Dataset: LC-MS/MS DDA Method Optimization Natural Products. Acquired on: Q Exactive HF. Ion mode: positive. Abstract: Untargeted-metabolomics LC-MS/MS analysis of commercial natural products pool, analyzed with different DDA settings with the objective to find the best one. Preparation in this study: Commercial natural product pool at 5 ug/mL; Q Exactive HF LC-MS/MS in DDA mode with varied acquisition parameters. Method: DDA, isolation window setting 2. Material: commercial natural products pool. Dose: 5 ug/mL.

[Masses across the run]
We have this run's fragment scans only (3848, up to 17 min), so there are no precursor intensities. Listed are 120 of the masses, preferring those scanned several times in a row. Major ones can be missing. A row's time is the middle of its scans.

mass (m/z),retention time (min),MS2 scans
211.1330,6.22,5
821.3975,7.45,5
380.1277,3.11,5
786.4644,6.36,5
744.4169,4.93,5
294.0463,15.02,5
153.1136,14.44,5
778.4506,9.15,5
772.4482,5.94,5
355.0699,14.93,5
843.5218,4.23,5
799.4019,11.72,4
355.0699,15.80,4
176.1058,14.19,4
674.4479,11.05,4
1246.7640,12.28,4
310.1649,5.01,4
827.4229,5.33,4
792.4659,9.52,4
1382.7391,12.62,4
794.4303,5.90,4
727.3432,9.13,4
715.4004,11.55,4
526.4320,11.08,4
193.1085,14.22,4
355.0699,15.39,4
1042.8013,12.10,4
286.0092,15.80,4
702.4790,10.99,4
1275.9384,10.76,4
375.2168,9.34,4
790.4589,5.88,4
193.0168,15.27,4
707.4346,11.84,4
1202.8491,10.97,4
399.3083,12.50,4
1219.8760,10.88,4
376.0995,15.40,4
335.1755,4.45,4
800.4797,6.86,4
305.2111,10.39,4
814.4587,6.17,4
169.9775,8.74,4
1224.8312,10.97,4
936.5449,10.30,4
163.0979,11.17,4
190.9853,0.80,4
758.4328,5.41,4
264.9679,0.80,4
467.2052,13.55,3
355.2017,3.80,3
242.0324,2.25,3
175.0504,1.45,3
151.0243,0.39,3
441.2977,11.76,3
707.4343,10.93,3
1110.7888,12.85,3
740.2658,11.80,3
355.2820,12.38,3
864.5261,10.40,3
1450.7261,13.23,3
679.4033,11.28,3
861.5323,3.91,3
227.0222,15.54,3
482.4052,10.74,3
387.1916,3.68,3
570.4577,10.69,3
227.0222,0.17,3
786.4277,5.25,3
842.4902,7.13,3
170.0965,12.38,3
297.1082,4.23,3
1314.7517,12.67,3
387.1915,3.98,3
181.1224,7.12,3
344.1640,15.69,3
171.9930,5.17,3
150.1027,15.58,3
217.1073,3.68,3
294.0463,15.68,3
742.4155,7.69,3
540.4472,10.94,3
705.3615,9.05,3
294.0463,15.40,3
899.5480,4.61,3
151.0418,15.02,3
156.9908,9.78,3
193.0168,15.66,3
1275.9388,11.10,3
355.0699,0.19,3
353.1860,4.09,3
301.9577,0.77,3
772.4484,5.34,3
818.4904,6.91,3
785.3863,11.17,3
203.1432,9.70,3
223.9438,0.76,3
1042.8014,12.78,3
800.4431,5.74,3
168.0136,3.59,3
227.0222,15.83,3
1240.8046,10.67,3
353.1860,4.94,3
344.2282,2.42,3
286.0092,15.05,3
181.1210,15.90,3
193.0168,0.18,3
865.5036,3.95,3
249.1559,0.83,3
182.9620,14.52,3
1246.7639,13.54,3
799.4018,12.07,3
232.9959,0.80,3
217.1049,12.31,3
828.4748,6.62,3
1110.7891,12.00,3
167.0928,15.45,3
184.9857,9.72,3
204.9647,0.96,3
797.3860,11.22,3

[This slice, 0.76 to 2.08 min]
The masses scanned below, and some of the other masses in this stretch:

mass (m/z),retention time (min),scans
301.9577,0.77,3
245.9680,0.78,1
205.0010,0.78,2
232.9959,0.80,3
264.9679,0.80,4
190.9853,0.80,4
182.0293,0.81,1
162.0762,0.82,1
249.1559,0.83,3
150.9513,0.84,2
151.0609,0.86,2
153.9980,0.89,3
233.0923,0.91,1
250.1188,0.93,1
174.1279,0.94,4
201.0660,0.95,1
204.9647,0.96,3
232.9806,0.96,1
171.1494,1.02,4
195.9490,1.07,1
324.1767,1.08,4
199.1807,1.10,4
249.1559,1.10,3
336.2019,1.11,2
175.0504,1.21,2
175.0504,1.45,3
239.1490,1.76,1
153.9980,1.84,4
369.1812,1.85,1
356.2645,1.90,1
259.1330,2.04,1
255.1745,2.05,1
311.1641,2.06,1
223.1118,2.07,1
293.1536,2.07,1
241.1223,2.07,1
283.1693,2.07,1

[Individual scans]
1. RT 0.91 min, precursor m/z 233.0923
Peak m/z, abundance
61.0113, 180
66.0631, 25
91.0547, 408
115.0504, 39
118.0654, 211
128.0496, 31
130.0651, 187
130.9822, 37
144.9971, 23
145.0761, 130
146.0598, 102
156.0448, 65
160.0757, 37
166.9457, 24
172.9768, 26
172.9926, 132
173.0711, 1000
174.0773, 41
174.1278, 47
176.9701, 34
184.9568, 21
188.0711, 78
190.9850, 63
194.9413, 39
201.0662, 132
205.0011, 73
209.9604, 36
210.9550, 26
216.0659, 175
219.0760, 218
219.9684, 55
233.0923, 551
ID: The ion is C12H13N2O3+. Confidence 0.99. Class: Carboxylic acids and derivatives.
Peak formulas, by exact mass:
- 91.0547 C7H7+
- 118.0654 C8H8N+
- 130.0651 C9H8N+
- 145.0761 C9H9N2+
- 146.0598 C9H8NO+
- 156.0448 C10H6NO+
- 173.0711 C10H9N2O+
- 188.0711 C11H10NO2+
- 201.0662 C11H9N2O2+
- 216.0659 C12H10NO3+
- 219.0760 C11H11N2O3+
- 233.0923 precursor

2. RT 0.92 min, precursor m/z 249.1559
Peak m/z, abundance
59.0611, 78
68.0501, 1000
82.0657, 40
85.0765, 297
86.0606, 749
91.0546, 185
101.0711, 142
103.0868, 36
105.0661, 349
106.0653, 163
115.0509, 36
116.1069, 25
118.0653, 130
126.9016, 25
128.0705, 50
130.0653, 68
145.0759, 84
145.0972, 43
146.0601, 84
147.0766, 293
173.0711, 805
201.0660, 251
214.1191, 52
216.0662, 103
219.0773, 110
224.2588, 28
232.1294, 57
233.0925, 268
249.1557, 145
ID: [M+H]+ of C9H20N4O4; probably Negamycin, CN(CC(=O)O)NC(=O)CC(N)CC(O)CN or a near isomer. Confidence 0.82. Class: Carboxylic acids and derivatives.
Peak formulas, by exact mass:
- 59.0611 C2H7N2+
- 68.0501 C4H6N+
- 82.0657 C5H8N+
- 85.0765 C4H9N2+
- 86.0606 C4H8NO+
- 91.0546 C7H7+
- 101.0711 C4H9N2O+
- 105.0661 C3H9N2O2+
- 106.0653 C7H8N+
- 118.0653 C8H8N+
- 128.0705 C6H10NO2+
- 145.0972 C6H13N2O2+
- 147.0766 C5H11N2O3+
- 214.1191 C9H16N3O3+
- 232.1294 C9H18N3O4+
- 249.1557 precursor
Chance of each structure for C9H20N4O4 [M+H]+:
- Negamycin, CN(CC(=O)O)NC(=O)CC(N)CC(O)CN 33%
- something else 67%

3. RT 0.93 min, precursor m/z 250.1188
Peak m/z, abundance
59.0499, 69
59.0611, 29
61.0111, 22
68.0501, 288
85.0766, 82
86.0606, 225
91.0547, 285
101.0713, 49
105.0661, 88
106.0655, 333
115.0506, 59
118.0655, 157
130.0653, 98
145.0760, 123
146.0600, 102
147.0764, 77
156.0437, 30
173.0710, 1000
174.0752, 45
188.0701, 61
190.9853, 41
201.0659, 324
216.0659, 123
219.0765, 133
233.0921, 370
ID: The ion is C12H16N3O3+. Confidence 0.99.
Peak formulas, by exact mass:
- 59.0499 C3H7O+
- 68.0501 C4H6N+
- 85.0766 C4H9N2+
- 86.0606 C4H8NO+
- 91.0547 C7H7+
- 101.0713 C4H9N2O+
- 105.0661 C3H9N2O2+
- 106.0655 C7H8N+
- 115.0506 C4H7N2O2+
- 118.0655 C8H8N+
- 130.0653 C9H8N+
- 145.0760 C9H9N2+
- 146.0600 C9H8NO+
- 147.0764 C5H11N2O3+
- 173.0710 C10H9N2O+
- 188.0701 C11H10NO2+
- 201.0659 C11H9N2O2+
- 219.0765 C11H11N2O3+
- 233.0921 C12H13N2O3+

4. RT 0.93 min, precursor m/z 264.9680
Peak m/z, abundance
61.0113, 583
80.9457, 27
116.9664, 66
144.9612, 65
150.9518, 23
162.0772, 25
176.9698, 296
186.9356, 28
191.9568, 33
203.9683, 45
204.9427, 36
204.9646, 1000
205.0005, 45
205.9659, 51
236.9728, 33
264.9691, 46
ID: Likely inorganic or metal-containing ion. Confidence 0.80.

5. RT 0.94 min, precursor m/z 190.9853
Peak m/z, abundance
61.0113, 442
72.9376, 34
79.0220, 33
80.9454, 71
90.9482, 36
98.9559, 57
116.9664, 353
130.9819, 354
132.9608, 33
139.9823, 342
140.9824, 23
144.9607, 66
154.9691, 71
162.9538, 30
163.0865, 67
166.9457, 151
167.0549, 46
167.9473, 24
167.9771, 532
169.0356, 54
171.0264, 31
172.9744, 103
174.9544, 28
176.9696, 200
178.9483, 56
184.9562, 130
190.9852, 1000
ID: Likely inorganic or metal-containing ion. Confidence 0.80.

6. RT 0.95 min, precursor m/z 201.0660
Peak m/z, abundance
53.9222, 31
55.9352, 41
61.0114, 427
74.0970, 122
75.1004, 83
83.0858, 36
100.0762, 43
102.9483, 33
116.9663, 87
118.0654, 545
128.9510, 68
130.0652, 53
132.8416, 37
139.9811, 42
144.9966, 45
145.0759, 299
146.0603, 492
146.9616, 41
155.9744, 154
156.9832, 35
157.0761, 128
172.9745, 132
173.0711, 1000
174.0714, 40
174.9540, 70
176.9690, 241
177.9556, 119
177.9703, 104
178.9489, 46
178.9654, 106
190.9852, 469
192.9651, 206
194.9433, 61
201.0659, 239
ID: The ion is C11H9N2O2+. Confidence 0.97.
Peak formulas, by exact mass:
- 118.0654 C8H8N+
- 130.0652 C9H8N+
- 145.0759 C9H9N2+
- 146.0603 C9H8NO+
- 157.0761 C10H9N2+
- 173.0711 C10H9N2O+
- 201.0659 precursor

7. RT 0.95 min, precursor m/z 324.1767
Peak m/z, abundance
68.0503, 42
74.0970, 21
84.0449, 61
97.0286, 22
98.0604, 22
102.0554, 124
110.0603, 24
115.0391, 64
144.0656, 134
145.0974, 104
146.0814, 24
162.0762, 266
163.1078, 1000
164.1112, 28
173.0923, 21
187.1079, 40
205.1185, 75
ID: Likely formula C12H25N3O7 ([M+H]+, ion C12H26N3O7+). Confidence 0.99. Class: Organooxygen compounds.
Peak formulas, by exact mass:
- 68.0503 C4H6N+
- 84.0449 C4H6NO+
- 102.0554 C4H8NO2+
- 115.0391 C5H7O3+
- 144.0656 C6H10NO3+
- 145.0974 C6H13N2O2+
- 162.0762 C6H12NO4+
- 163.1078 C6H15N2O3+
- 187.1079 C8H15N2O3+
- 205.1185 C8H17N2O4+
Chance of each structure for C12H25N3O7 [M+H]+:
- 4-O-(6-Amino-6-deoxy-glucopyranosyl)-2-deoxy-streptamine, NCC1OC(OC2C(N)CC(N)C(O)C2O)C(O)C(O)C1O 27%
- Paromamine, NC1CC(N)C(OC2OC(CO)C(O)C(O)C2N)C(O)C1O 21%
- Tobramycin, fragment AB or degraded, NC1CC(N)C(OC2OC(CO)C(O)C(N)C2O)C(O)C1O 10%
- something else 42%

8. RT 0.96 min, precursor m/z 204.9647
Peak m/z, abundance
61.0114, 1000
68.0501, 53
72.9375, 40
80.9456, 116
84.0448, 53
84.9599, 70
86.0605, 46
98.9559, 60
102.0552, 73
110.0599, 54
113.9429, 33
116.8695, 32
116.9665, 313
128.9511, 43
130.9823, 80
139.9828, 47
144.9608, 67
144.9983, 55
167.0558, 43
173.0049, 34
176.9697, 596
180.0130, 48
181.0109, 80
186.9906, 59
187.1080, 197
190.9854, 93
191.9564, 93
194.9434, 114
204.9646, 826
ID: Likely inorganic or metal-containing ion. Confidence 0.80.

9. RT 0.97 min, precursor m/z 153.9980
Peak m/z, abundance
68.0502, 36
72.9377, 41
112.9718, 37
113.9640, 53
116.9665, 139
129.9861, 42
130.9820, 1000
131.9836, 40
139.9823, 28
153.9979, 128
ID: Likely inorganic or metal-containing ion. Confidence 0.80.

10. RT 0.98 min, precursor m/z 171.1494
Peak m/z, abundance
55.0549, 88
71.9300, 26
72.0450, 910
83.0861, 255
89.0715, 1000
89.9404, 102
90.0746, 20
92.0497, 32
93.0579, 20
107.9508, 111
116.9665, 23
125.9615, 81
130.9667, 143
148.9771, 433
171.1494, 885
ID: Likely formula C9H18N2O ([M+H]+, ion C9H19N2O+). Confidence 0.88.
Peak formulas, by exact mass:
- 55.0549 C4H7+
- 72.0450 C3H6NO+
- 83.0861 C6H11+
- 89.0715 C3H9N2O+
- 171.1494 precursor
Chance of each structure for C9H18N2O [M+H]+:
- 3-Cyclohexyl-1,1-dimethylurea, CN(C)C(=O)NC1CCCCC1 49%
- something else 51%

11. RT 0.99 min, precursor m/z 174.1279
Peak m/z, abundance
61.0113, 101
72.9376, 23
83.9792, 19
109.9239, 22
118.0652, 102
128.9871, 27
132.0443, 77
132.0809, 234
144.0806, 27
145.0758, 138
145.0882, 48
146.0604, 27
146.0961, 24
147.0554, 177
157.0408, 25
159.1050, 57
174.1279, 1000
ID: [M+H]+ of C12H15N; best candidate, uncertain: 2,2,4-Trimethyl-1,2-dihydroquinoline, CC1=CC(C)(C)Nc2ccccc21.

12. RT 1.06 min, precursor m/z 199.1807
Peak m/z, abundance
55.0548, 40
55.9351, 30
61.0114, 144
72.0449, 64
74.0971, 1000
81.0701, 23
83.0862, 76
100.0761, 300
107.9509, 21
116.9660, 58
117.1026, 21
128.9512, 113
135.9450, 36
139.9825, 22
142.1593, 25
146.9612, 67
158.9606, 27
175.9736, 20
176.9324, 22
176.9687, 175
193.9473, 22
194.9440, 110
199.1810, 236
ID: Likely formula C11H22N2O ([M+H]+, ion C11H23N2O+). Confidence 0.93. Class: Organic carbonic acids and derivatives.
Peak formulas, by exact mass:
- 55.0548 C4H7+
- 72.0449 C3H6NO+
- 74.0971 C4H12N+
- 83.0862 C6H11+
- 100.0761 C5H10NO+
- 199.1810 precursor
Chance of each structure for C11H22N2O [M+H]+:
- 3-cyclohexyl-1,1-diethylurea, CCN(CC)C(=O)NC1CCCCC1 14%
- something else 86%

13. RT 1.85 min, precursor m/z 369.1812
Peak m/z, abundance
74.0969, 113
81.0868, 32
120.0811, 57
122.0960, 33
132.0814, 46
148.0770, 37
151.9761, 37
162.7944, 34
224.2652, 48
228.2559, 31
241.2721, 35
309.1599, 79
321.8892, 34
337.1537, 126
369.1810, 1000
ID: Likely formula C21H24N2O4 ([M+H]+, ion C21H25N2O4+).

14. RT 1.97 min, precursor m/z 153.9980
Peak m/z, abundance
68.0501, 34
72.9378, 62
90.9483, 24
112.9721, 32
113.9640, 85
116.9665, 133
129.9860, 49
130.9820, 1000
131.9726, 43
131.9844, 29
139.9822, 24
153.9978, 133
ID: Likely inorganic or metal-containing ion. Confidence 0.80.

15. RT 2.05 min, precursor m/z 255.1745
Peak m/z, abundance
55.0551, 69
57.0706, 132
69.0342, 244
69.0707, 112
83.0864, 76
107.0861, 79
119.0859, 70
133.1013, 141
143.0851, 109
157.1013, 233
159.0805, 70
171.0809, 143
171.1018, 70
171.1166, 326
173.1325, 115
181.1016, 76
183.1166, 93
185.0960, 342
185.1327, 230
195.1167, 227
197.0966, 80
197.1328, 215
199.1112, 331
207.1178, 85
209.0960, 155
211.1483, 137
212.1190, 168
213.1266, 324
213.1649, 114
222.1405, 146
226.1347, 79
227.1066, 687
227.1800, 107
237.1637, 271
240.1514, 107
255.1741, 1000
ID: Ion formula probably C18H23O+. Confidence 0.78.
Peak formulas, by exact mass:
- 55.0551 C4H7+
- 57.0706 C4H9+
- 69.0342 C4H5O+
- 69.0707 C5H9+
- 83.0864 C6H11+
- 107.0861 C8H11+
- 119.0859 C9H11+
- 133.1013 C10H13+
- 143.0851 C11H11+
- 157.1013 C12H13+
- 159.0805 C11H11O+
- 171.0809 C12H11O+
- 171.1166 C13H15+
- 173.1325 C13H17+
- 181.1016 C14H13+
- 183.1166 C14H15+
- 185.0960 C13H13O+
- 185.1327 C14H17+
- 195.1167 C15H15+
- 197.0966 C14H13O+
- 197.1328 C15H17+
- 199.1112 C14H15O+
- 207.1178 C16H15+
- 211.1483 C16H19+
- 212.1190 C15H16O+•
- 213.1649 C16H21+
- 222.1405 C17H18+•
- 226.1347 C16H18O+•
- 227.1800 C17H23+
- 237.1637 C18H21+
- 240.1514 C17H20O+•
- 255.1741 precursor
Chance of each structure:
- CC12C=C(O)C=C1C1=CC=C3CCCCC3C1CC2 as [M+H]+ 17%
- CC12CCC3C4CCCCC4=CC(=O)C3C1CCC2=O as [M+H-H2O]+ 5%
- something else 78%

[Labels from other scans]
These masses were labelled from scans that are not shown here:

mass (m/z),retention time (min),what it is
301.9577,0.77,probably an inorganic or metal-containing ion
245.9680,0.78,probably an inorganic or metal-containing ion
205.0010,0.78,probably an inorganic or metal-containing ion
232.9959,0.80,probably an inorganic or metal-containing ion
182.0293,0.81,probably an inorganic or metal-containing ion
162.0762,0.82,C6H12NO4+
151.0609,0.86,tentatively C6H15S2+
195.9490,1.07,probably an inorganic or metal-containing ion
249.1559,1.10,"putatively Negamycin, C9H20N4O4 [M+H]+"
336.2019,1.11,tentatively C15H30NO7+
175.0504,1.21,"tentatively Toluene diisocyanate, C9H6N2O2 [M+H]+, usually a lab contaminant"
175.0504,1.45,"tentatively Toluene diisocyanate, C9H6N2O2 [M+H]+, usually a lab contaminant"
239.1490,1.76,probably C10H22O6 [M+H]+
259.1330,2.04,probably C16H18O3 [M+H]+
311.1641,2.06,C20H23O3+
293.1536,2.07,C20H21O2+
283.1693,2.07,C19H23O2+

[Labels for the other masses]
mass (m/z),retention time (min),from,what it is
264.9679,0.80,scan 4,probably an inorganic or metal-containing ion
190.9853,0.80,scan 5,probably an inorganic or metal-containing ion
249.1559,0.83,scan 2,"likely Negamycin or an isomer, C9H20N4O4 [M+H]+"
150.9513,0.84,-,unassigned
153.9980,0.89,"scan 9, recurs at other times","probably an inorganic or metal-containing ion (perhaps background, or a peak's tail)"
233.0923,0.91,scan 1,C12H13N2O3+
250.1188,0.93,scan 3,C12H16N3O3+
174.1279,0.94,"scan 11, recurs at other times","tentatively 2,2,4-Trimethyl-1,2-dihydroquinoline, C12H15N [M+H]+, usually a lab contaminant (perhaps background, or a peak's tail)"
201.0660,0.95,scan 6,C11H9N2O2+
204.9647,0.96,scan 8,probably an inorganic or metal-containing ion
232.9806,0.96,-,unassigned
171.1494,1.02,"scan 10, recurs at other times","probably C9H18N2O [M+H]+ (perhaps background, or a peak's tail)"
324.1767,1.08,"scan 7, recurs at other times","probably C12H25N3O7 [M+H]+ (perhaps background, or a peak's tail)"
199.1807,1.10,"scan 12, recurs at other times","probably C11H22N2O [M+H]+ (perhaps background, or a peak's tail)"
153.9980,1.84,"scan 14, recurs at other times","probably an inorganic or metal-containing ion (perhaps background, or a peak's tail)"
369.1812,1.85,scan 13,probably C21H24N2O4 [M+H]+
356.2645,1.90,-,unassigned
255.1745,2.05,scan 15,tentatively C18H23O+
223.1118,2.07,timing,probably [M+H-2H2O]+ of the molecule that gives 259.1330 (C16H18O3)
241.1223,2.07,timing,probably [M+H-H2O]+ of the molecule that gives 259.1330 (C16H18O3)

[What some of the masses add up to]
- At 2.04 min, 3 masses probably come from one molecule, C16H18O3: 259.1330 [M+H]+, 241.1223 [M+H-H2O]+ and 223.1118 [M+H-2H2O]+.